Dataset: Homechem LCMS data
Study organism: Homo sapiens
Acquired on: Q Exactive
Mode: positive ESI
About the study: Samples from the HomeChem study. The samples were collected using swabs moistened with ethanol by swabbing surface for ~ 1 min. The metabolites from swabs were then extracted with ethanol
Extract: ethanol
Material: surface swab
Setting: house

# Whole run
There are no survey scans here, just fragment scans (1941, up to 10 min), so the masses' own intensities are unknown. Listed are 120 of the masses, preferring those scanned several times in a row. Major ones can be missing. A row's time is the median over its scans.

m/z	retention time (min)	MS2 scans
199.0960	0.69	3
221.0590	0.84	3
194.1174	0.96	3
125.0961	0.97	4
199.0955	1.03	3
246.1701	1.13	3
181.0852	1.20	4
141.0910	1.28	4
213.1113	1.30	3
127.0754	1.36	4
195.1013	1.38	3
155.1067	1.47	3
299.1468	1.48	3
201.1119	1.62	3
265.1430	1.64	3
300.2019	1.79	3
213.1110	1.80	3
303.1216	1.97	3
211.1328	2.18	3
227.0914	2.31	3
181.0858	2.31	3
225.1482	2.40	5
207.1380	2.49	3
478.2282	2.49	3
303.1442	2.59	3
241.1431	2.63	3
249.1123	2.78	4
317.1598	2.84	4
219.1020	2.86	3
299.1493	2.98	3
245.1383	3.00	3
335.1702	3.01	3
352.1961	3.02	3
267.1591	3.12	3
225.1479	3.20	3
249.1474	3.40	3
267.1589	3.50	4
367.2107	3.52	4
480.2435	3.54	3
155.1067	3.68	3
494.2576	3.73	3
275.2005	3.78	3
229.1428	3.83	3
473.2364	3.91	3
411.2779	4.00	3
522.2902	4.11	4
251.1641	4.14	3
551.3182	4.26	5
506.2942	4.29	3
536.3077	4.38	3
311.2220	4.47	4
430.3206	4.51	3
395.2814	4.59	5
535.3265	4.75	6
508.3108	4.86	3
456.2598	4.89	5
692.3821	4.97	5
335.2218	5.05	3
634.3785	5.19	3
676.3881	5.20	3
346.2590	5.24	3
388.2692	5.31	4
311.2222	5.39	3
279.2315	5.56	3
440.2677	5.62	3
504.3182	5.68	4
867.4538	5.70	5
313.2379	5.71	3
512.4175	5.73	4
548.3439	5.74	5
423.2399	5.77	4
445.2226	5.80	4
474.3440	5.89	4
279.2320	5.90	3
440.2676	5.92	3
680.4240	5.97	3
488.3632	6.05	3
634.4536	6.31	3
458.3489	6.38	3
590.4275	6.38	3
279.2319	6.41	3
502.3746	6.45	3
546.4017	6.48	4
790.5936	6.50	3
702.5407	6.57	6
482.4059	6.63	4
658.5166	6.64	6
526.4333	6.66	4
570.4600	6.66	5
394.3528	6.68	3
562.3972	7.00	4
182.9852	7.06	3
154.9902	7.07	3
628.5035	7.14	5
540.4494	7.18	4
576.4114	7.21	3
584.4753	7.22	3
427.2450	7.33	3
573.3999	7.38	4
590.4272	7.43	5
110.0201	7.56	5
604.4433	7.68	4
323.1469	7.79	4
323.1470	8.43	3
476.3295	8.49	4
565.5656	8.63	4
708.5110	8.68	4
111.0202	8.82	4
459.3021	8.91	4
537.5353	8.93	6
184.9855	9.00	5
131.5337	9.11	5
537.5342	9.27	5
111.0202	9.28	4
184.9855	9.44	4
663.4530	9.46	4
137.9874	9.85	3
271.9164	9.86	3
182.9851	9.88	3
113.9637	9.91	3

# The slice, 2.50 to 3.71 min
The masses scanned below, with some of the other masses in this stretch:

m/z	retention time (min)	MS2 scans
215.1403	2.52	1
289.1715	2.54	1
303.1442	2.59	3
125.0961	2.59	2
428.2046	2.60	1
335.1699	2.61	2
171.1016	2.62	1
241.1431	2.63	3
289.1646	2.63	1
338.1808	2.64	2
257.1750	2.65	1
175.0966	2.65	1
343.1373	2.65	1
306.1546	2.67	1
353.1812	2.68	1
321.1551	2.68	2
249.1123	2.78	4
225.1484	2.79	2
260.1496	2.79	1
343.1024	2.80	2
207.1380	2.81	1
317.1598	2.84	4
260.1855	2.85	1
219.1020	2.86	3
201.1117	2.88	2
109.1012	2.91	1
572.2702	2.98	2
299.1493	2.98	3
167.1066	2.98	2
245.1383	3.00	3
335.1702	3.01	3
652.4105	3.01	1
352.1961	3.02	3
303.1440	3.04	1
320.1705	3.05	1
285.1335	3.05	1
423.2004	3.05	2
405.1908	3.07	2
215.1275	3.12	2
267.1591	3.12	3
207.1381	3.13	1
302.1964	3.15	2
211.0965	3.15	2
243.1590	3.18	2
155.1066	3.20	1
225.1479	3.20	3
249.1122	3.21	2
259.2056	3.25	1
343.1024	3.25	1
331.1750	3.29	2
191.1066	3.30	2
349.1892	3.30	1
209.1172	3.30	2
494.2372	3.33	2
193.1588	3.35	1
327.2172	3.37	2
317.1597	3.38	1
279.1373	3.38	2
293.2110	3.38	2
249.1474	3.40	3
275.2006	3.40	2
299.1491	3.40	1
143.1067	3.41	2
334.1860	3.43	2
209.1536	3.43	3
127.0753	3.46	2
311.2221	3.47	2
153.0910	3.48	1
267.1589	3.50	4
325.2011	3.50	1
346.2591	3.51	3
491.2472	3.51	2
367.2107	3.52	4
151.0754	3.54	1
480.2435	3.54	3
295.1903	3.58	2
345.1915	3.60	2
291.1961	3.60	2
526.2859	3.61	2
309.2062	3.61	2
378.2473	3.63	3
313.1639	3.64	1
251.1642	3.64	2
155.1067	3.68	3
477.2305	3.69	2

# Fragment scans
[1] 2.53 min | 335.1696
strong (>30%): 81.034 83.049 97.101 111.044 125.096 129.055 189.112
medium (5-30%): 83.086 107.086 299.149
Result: Likely formula C15H26O8 ([M+H]+, ion C15H27O8+).
Peaks: 81.034: C5H5O+; 83.049: C5H7O+; 83.086: C6H11+; 97.101: C7H13+; 107.086: C8H11+; 111.044: C6H7O2+; 129.055: C6H9O3+; 189.112: C9H17O4+ (loss of C6H10O4); 299.149: C15H23O6+ (loss of 2 H2O)

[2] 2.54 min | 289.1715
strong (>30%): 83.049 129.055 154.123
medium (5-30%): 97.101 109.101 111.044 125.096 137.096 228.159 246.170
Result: Low-mass fragments fit 109.101 C8H13+, 97.101 C7H13+, 83.049 C5H7O+.

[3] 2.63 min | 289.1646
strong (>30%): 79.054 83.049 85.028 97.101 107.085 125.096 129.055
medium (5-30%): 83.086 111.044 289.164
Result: Composition C14H25O6+; not identified further.
Peaks: 79.054: C6H7+; 83.049: C5H7O+; 83.086: C6H11+; 85.028: C4H5O2+; 97.101: C7H13+ (loss of C7H12O6); 107.085: C8H11+ (loss of C6H14O6); 111.044: C6H7O2+ (loss of C8H18O4); 129.055: C6H9O3+ (loss of C8H16O3); 289.164: precursor

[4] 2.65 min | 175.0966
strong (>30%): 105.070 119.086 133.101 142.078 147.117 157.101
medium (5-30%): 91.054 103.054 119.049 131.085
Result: Composition C8H15O4+; not identified further. Another ion of the same compound would help confirm this.

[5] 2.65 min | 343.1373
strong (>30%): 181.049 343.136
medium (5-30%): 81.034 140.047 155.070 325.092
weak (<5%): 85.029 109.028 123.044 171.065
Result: Ion formula probably C14H24NaO8+. Another ion of the same compound would help confirm this.
Peaks: 81.034: C5H5O+; 85.029: C4H5O2+; 155.070: C8H11O3+ (loss of C6H13NaO5); 181.049: C9H9O4+; 343.136: precursor

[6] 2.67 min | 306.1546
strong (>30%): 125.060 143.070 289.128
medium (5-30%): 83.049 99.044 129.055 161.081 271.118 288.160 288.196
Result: Ion formula probably C13H24NO7+.
Peaks: 83.049: C5H7O+; 99.044: C5H7O2+; 125.060: C7H9O2+ (loss of C6H15NO5); 129.055: C6H9O3+ (loss of C7H15NO4); 143.070: C7H11O3+ (loss of C6H13NO4); 161.081: C7H13O4+ (loss of C6H11NO3); 271.118: C13H19O6+ (loss of H2O + NH3); 289.128: C13H21O7+ (loss of NH3)

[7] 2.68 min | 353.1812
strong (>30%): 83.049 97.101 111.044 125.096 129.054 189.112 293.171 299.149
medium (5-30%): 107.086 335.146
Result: Ion formula probably C15H29O9+. Another ion of the same compound would help confirm this.
Peaks: 83.049: C5H7O+; 97.101: C7H13+; 107.086: C8H11+; 111.044: C6H7O2+; 129.054: C6H9O3+; 189.112: C9H17O4+ (loss of C6H12O5); 299.149: C15H23O6+ (loss of 3 H2O)

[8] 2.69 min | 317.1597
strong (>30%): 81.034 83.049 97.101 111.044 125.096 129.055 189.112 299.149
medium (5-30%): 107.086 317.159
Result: Composition C15H25O7+; not identified further.
Peaks: 81.034: C5H5O+; 83.049: C5H7O+; 97.101: C7H13+; 107.086: C8H11+; 111.044: C6H7O2+; 129.055: C6H9O3+ (loss of C9H16O4); 189.112: C9H17O4+ (loss of C6H8O3); 299.149: C15H23O6+ (loss of H2O); 317.159: precursor

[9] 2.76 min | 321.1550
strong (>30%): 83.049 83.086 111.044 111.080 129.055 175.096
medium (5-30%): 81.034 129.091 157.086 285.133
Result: Likely formula C14H24O8 ([M+H]+, ion C14H25O8+). Class: Hydroxy acids and derivatives.
Peaks: 81.034: C5H5O+; 83.049: C5H7O+; 83.086: C6H11+; 111.044: C6H7O2+; 111.080: C7H11O+; 129.055: C6H9O3+ (loss of C8H16O5); 129.091: C7H13O2+ (loss of C7H12O6); 157.086: C8H13O3+ (loss of C6H12O5); 175.096: C8H15O4+ (loss of C6H10O4); 285.133: C14H21O6+ (loss of 2 H2O)

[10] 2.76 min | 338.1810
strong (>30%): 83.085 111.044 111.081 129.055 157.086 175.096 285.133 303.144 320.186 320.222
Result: Comes out with scan 9, and together they fit one molecule, C14H24O8, as [M+H]+ there and [M+NH4]+ here. That would make the ion C14H28NO8+.
Peaks: 83.085: C6H11+; 111.044: C6H7O2+; 111.081: C7H11O+; 129.055: C6H9O3+; 157.086: C8H13O3+ (loss of C6H15NO5); 175.096: C8H15O4+ (loss of C6H13NO4); 285.133: C14H21O6+ (loss of 2 H2O + NH3); 303.144: C14H23O7+ (loss of H2O + NH3)

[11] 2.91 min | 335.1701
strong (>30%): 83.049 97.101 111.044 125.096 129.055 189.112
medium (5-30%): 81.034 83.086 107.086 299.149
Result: Likely formula C15H26O8 ([M+H]+, ion C15H27O8+).
Peaks: 81.034: C5H5O+; 83.049: C5H7O+; 83.086: C6H11+; 97.101: C7H13+; 107.086: C8H11+; 111.044: C6H7O2+; 129.055: C6H9O3+; 189.112: C9H17O4+ (loss of C6H10O4); 299.149: C15H23O6+ (loss of 2 H2O)

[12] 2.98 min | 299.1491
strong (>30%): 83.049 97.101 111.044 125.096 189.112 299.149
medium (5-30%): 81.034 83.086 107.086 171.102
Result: Comes out with scan 11, and together they fit one molecule, C15H26O8, as [M+H]+ there and [M+H-2H2O]+ here. That would make the ion C15H23O6+.
Peaks: 81.034: C5H5O+; 83.049: C5H7O+; 83.086: C6H11+; 97.101: C7H13+; 107.086: C8H11+ (loss of C7H12O6); 111.044: C6H7O2+ (loss of C9H16O4); 171.102: C9H15O3+ (loss of C6H8O3); 189.112: C9H17O4+ (loss of C6H6O2); 299.149: precursor

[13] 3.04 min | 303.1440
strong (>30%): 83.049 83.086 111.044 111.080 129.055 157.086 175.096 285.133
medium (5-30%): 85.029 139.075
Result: Composition C14H23O7+; not identified further.
Peaks: 83.049: C5H7O+; 83.086: C6H11+; 85.029: C4H5O2+; 111.044: C6H7O2+ (loss of C8H16O5); 111.080: C7H11O+ (loss of C7H12O6); 129.055: C6H9O3+ (loss of C8H14O4); 139.075: C8H11O2+ (loss of C6H12O5); 157.086: C8H13O3+ (loss of C6H10O4); 175.096: C8H15O4+ (loss of C6H8O3); 285.133: C14H21O6+ (loss of H2O)

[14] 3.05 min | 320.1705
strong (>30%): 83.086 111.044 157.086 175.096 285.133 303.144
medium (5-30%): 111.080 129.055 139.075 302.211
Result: Likely formula C14H22O7 ([M+NH4]+, ion C14H26NO7+).
Peaks: 83.086: C6H11+; 111.044: C6H7O2+; 111.080: C7H11O+; 129.055: C6H9O3+ (loss of C8H17NO4); 139.075: C8H11O2+ (loss of C6H15NO5); 157.086: C8H13O3+ (loss of C6H13NO4); 175.096: C8H15O4+ (loss of C6H11NO3); 285.133: C14H21O6+ (loss of H2O + NH3); 303.144: C14H23O7+ (loss of NH3)

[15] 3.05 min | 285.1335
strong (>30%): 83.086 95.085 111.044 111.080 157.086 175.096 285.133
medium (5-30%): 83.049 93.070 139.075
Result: Elutes with scan 14, and together they fit one molecule, C14H22O7, as [M+NH4]+ there and [M+H-H2O]+ here. So this ion is probably C14H21O6+.
Peaks: 83.049: C5H7O+; 83.086: C6H11+; 93.070: C7H9+ (loss of C7H12O6); 95.085: C7H11+ (loss of C7H10O6); 111.044: C6H7O2+ (loss of C8H14O4); 111.080: C7H11O+ (loss of C7H10O5); 139.075: C8H11O2+ (loss of C6H10O4); 157.086: C8H13O3+ (loss of C6H8O3); 175.096: C8H15O4+ (loss of C6H6O2); 285.133: precursor

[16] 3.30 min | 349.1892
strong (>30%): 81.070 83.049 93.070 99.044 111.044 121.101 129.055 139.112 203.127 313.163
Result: Low-mass fragments fit 139.112 C9H15O+, 129.055 C6H9O3+, 111.044 C6H7O2+, 99.044 C5H7O2+, 93.070 C7H9+, 83.049 C5H7O+, 81.070 C6H9+.

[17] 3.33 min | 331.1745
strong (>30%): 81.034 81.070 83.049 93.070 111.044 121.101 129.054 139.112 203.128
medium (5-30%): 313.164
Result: Composition C16H27O7+; not identified further.
Peaks: 81.034: C5H5O+; 81.070: C6H9+; 83.049: C5H7O+; 93.070: C7H9+; 111.044: C6H7O2+; 129.054: C6H9O3+; 139.112: C9H15O+ (loss of C7H12O6); 203.128: C10H19O4+ (loss of C6H8O3); 313.164: C16H25O6+ (loss of H2O)

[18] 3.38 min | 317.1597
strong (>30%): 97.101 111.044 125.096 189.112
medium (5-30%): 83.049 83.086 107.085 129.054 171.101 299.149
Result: Composition C15H25O7+; not identified further.
Peaks: 83.049: C5H7O+; 83.086: C6H11+; 97.101: C7H13+; 107.085: C8H11+; 111.044: C6H7O2+; 129.054: C6H9O3+ (loss of C9H16O4); 171.101: C9H15O3+ (loss of C6H10O4); 189.112: C9H17O4+ (loss of C6H8O3); 299.149: C15H23O6+ (loss of H2O)

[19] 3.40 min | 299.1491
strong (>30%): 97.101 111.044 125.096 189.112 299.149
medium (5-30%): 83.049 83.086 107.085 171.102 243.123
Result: Composition C15H23O6+; not identified further.
Peaks: 83.049: C5H7O+; 83.086: C6H11+; 97.101: C7H13+; 107.085: C8H11+ (loss of C7H12O6); 111.044: C6H7O2+ (loss of C9H16O4); 171.102: C9H15O3+ (loss of C6H8O3); 189.112: C9H17O4+ (loss of C6H6O2); 243.123: C12H19O5+ (loss of C3H4O); 299.149: precursor

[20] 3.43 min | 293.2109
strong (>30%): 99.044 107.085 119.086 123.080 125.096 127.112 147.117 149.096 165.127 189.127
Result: Composition C18H29O3+; not identified further.
Peaks: 99.044: C5H7O2+ (loss of C13H22O); 107.085: C8H11+ (loss of C10H18O3); 119.086: C9H11+ (loss of C9H18O3); 127.112: C8H15O+ (loss of C10H14O2); 147.117: C11H15+ (loss of C7H14O3); 149.096: C10H13O+ (loss of C8H16O2); 165.127: C11H17O+ (loss of C7H12O2); 189.127: C13H17O+ (loss of C5H12O2)

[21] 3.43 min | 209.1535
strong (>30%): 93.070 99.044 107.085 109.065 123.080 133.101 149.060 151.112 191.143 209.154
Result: Composition C13H21O2+; not identified further.
Peaks: 93.070: C7H9+ (loss of C6H12O2); 99.044: C5H7O2+ (loss of C8H14); 107.085: C8H11+ (loss of C5H10O2); 109.065: C7H9O+ (loss of C6H12O); 133.101: C10H13+ (loss of C3H8O2); 151.112: C10H15O+ (loss of C3H6O); 191.143: C13H19O+ (loss of H2O); 209.154: precursor

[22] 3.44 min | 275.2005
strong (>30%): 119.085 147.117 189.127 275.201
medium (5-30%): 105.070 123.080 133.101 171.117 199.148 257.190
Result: Composition C18H27O2+; not identified further.
Peaks: 105.070: C8H9+ (loss of C10H18O2); 119.085: C9H11+ (loss of C9H16O2); 133.101: C10H13+ (loss of C8H14O2); 147.117: C11H15+ (loss of C7H12O2); 171.117: C13H15+ (loss of C5H12O2); 189.127: C13H17O+ (loss of C5H10O); 199.148: C15H19+ (loss of C3H8O2); 257.190: C18H25O+ (loss of H2O); 275.201: precursor

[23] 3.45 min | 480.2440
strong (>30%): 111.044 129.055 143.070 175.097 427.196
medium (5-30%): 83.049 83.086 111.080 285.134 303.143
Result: Formula only (level 4): C21H34O11, [M+NH4]+.
Peaks: 83.049: C5H7O+; 83.086: C6H11+; 111.044: C6H7O2+; 111.080: C7H11O+; 129.055: C6H9O3+; 143.070: C7H11O3+; 175.097: C8H15O4+; 285.134: C14H21O6+ (loss of C7H17NO5); 303.143: C14H23O7+ (loss of C7H15NO4); 427.196: C21H31O9+ (loss of 2 H2O + NH3)

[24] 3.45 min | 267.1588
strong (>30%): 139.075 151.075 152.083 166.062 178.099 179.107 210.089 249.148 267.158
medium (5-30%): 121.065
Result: Composition C15H23O4+; not identified further.
Peaks: 121.065: C8H9O+ (loss of C7H14O3); 139.075: C8H11O2+ (loss of C7H12O2); 151.075: C9H11O2+ (loss of C6H12O2); 152.083: C9H12O2+•; 166.062: C9H10O3+•; 178.099: C11H14O2+•; 179.107: C11H15O2+ (loss of C4H8O2); 210.089: C11H14O4+•; 249.148: C15H21O3+ (loss of H2O); 267.158: precursor

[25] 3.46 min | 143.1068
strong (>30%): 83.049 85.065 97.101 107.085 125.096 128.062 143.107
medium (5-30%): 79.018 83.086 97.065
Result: Composition C8H15O2+; not identified further.
Peaks: 83.049: C5H7O+ (loss of C3H8O); 83.086: C6H11+ (loss of C2H4O2); 85.065: C5H9O+ (loss of C3H6O); 97.065: C6H9O+ (loss of C2H6O); 97.101: C7H13+ (loss of CH2O2); 107.085: C8H11+ (loss of 2 H2O); 143.107: precursor

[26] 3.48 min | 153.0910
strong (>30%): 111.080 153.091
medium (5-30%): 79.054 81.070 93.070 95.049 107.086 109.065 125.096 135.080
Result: Composition C9H13O2+; not identified further.
Peaks: 79.054: C6H7+ (loss of C3H6O2); 81.070: C6H9+ (loss of C3H4O2); 93.070: C7H9+ (loss of C2H4O2); 95.049: C6H7O+ (loss of C3H6O); 107.086: C8H11+ (loss of CH2O2); 109.065: C7H9O+ (loss of C2H4O); 111.080: C7H11O+ (loss of C2H2O); 153.091: precursor

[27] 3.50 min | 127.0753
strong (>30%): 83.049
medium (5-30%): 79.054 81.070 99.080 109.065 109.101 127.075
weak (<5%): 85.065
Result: Composition C7H11O2+; not identified further.
Peaks: 79.054: C6H7+ (loss of CH4O2); 81.070: C6H9+ (loss of CH2O2); 83.049: C5H7O+ (loss of C2H4O); 85.065: C5H9O+ (loss of C2H2O); 99.080: C6H11O+ (loss of CO); 109.065: C7H9O+ (loss of H2O); 127.075: precursor

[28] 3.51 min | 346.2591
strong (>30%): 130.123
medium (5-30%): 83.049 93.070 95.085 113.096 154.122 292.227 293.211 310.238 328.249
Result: Likely formula C18H35NO5 ([M+H]+, ion C18H36NO5+).
Peaks: 83.049: C5H7O+; 93.070: C7H9+; 95.085: C7H11+; 113.096: C7H13O+; 130.123: C7H16NO+; 154.122: C9H16NO+ (loss of C9H20O4); 292.227: C18H30NO2+ (loss of 3 H2O); 293.211: C18H29O3+ (loss of 2 H2O + NH3); 310.238: C18H32NO3+ (loss of 2 H2O); 328.249: C18H34NO4+ (loss of H2O)

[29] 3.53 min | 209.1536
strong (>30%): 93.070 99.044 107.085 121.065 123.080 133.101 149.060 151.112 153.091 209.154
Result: Composition C13H21O2+; not identified further.
Peaks: 93.070: C7H9+ (loss of C6H12O2); 99.044: C5H7O2+ (loss of C8H14); 107.085: C8H11+ (loss of C5H10O2); 121.065: C8H9O+ (loss of C5H12O); 133.101: C10H13+ (loss of C3H8O2); 151.112: C10H15O+ (loss of C3H6O); 153.091: C9H13O2+ (loss of C4H8); 209.154: precursor

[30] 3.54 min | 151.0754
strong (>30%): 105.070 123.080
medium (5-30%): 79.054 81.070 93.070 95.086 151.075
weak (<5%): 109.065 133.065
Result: Composition C9H11O2+; not identified further.
Peaks: 79.054: C6H7+ (loss of C3H4O2); 81.070: C6H9+ (loss of C3H2O2); 93.070: C7H9+ (loss of C2H2O2); 95.086: C7H11+ (loss of C2O2); 105.070: C8H9+ (loss of CH2O2); 133.065: C9H9O+ (loss of H2O); 151.075: precursor

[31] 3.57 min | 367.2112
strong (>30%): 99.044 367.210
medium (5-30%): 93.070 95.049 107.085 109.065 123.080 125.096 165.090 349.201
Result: Composition C20H31O6+; not identified further.
Peaks: 93.070: C7H9+; 95.049: C6H7O+; 99.044: C5H7O2+; 107.085: C8H11+; 109.065: C7H9O+; 165.090: C10H13O2+; 349.201: C20H29O5+ (loss of H2O); 367.210: precursor

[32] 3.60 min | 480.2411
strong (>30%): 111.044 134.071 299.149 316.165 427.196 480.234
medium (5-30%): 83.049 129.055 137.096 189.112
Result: Low-mass fragments fit 137.096 C9H13O+, 134.071 C7H8N3+, 129.055 C6H9O3+, 111.044 C6H7O2+, 83.049 C5H7O+.

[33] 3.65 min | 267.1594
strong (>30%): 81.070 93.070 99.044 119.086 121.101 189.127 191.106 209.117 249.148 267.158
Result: Composition C15H23O4+; not identified further.
Peaks: 81.070: C6H9+ (loss of C9H14O4); 93.070: C7H9+ (loss of C8H14O4); 99.044: C5H7O2+ (loss of C10H16O2); 119.086: C9H11+ (loss of C6H12O4); 189.127: C13H17O+ (loss of C2H6O3); 191.106: C12H15O2+ (loss of C3H8O2); 209.117: C12H17O3+ (loss of C3H6O); 249.148: C15H21O3+ (loss of H2O); 267.158: precursor

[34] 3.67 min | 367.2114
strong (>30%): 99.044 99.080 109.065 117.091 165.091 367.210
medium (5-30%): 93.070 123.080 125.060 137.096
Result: Composition C20H31O6+; not identified further. A better scan would help confirm this.
Peaks: 93.070: C7H9+; 99.044: C5H7O2+; 99.080: C6H11O+; 109.065: C7H9O+; 117.091: C6H13O2+; 125.060: C7H9O2+; 137.096: C9H13O+; 165.091: C10H13O2+; 367.210: precursor

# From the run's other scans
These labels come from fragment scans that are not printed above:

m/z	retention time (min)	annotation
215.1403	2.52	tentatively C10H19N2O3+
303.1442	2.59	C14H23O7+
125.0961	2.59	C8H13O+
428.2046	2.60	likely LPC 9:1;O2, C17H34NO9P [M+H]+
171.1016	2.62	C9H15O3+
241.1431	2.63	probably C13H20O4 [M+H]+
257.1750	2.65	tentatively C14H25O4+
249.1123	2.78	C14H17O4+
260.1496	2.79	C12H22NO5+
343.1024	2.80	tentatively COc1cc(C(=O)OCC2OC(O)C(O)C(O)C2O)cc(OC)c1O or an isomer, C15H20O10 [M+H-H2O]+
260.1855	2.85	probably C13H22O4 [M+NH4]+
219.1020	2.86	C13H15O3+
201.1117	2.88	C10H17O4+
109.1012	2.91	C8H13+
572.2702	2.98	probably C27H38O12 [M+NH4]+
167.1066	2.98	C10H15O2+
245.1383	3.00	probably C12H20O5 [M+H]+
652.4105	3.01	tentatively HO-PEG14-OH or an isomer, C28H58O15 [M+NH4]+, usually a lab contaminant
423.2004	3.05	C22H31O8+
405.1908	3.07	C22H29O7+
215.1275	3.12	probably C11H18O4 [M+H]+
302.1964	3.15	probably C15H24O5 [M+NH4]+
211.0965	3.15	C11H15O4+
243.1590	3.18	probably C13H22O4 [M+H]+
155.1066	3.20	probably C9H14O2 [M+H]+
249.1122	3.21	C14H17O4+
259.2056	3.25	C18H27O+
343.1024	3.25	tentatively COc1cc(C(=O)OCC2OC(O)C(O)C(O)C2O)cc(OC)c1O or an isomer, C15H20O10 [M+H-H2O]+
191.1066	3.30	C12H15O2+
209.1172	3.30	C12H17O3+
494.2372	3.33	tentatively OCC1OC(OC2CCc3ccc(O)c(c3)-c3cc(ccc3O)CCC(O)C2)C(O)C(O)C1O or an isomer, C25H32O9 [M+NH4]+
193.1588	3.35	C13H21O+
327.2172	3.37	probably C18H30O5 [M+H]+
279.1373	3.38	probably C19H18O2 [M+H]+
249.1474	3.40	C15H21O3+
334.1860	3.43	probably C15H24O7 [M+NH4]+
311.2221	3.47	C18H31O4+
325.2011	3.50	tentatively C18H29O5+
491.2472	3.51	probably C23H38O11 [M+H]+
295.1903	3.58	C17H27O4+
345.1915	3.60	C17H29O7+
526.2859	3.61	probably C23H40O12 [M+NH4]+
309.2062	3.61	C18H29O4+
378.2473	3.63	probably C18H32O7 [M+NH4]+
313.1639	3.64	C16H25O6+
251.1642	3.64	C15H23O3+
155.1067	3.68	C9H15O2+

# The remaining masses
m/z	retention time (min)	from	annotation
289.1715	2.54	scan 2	no label
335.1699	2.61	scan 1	probably C15H26O8 [M+H]+
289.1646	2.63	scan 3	C14H25O6+
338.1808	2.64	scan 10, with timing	probably [M+NH4]+ of the molecule that gives 321.1551 (C14H24O8)
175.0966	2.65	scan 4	probably C8H15O4+
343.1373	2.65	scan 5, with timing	probably [M+Na]+ of the molecule that gives 321.1551 (C14H24O8)
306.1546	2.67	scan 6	tentatively C13H24NO7+
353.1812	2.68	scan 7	tentatively C15H29O9+
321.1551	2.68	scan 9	probably C14H24O8 [M+H]+
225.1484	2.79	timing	probably [M+H-H2O]+ of the molecule that gives 260.1855 (C13H22O4)
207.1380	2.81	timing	probably [M+H-2H2O]+ of the molecule that gives 260.1855 (C13H22O4)
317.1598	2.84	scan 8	C15H25O7+
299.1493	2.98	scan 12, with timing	probably [M+H-2H2O]+ of the molecule that gives 335.1702 (C15H26O8)
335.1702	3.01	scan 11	probably C15H26O8 [M+H]+
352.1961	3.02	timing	probably [M+NH4]+ of the molecule that gives 335.1702 (C15H26O8)
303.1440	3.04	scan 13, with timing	probably [M+H]+ of the molecule that gives 320.1705 (C14H22O7)
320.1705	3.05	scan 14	probably C14H22O7 [M+NH4]+
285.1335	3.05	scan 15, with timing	probably [M+H-H2O]+ of the molecule that gives 320.1705 (C14H22O7)
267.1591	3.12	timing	probably [M+H-H2O]+ of the molecule that gives 302.1964 (C15H24O5)
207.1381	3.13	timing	probably [M+H-2H2O]+ of the molecule that gives 243.1590 (C13H22O4)
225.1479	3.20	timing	probably [M+H-H2O]+ of the molecule that gives 243.1590 (C13H22O4)
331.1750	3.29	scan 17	C16H27O7+
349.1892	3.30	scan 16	no label
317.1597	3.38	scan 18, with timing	probably [M+H]+ of the molecule that gives 334.1860 (C15H24O7)
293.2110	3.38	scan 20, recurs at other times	C18H29O3+ (perhaps background, or a peak's tail)
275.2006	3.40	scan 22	C18H27O2+
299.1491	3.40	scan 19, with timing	probably [M+H-H2O]+ of the molecule that gives 334.1860 (C15H24O7)
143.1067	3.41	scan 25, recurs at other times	C8H15O2+ (perhaps background, or a peak's tail)
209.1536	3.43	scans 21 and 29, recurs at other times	C13H21O2+ (perhaps background, or a peak's tail)
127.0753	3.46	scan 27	C7H11O2+
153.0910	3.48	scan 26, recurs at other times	C9H13O2+ (perhaps background, or a peak's tail)
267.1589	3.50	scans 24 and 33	C15H23O4+
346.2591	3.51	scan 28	probably C18H35NO5 [M+H]+
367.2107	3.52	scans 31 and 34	C20H31O6+
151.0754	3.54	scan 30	C9H11O2+
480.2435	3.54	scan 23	probably C21H34O11 [M+NH4]+
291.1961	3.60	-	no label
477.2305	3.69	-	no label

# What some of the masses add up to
- At 2.68 min, 3 masses probably come from one molecule, C14H24O8: 321.1551 [M+H]+, 343.1373 [M+Na]+ and 338.1808 [M+NH4]+.
- At 2.85 min, 3 masses probably come from one molecule, C13H22O4: 260.1855 [M+NH4]+, 225.1484 [M+H-H2O]+ and 207.1380 [M+H-2H2O]+.
- At 3.01 min, 3 masses probably come from one molecule, C15H26O8: 335.1702 [M+H]+, 352.1961 [M+NH4]+ and 299.1493 [M+H-2H2O]+.
- At 3.05 min, 3 masses probably come from one molecule, C14H22O7: 320.1705 [M+NH4]+, 303.1440 [M+H]+ and 285.1335 [M+H-H2O]+.
- At 3.15 min, 2 masses probably come from one molecule, C15H24O5: 302.1964 [M+NH4]+ and 267.1591 [M+H-H2O]+.
- At 3.18 min, 3 masses probably come from one molecule, C13H22O4: 243.1590 [M+H]+, 225.1479 [M+H-H2O]+ and 207.1381 [M+H-2H2O]+.
- At 3.43 min, 3 masses probably come from one molecule, C15H24O7: 334.1860 [M+NH4]+, 317.1597 [M+H]+ and 299.1491 [M+H-H2O]+.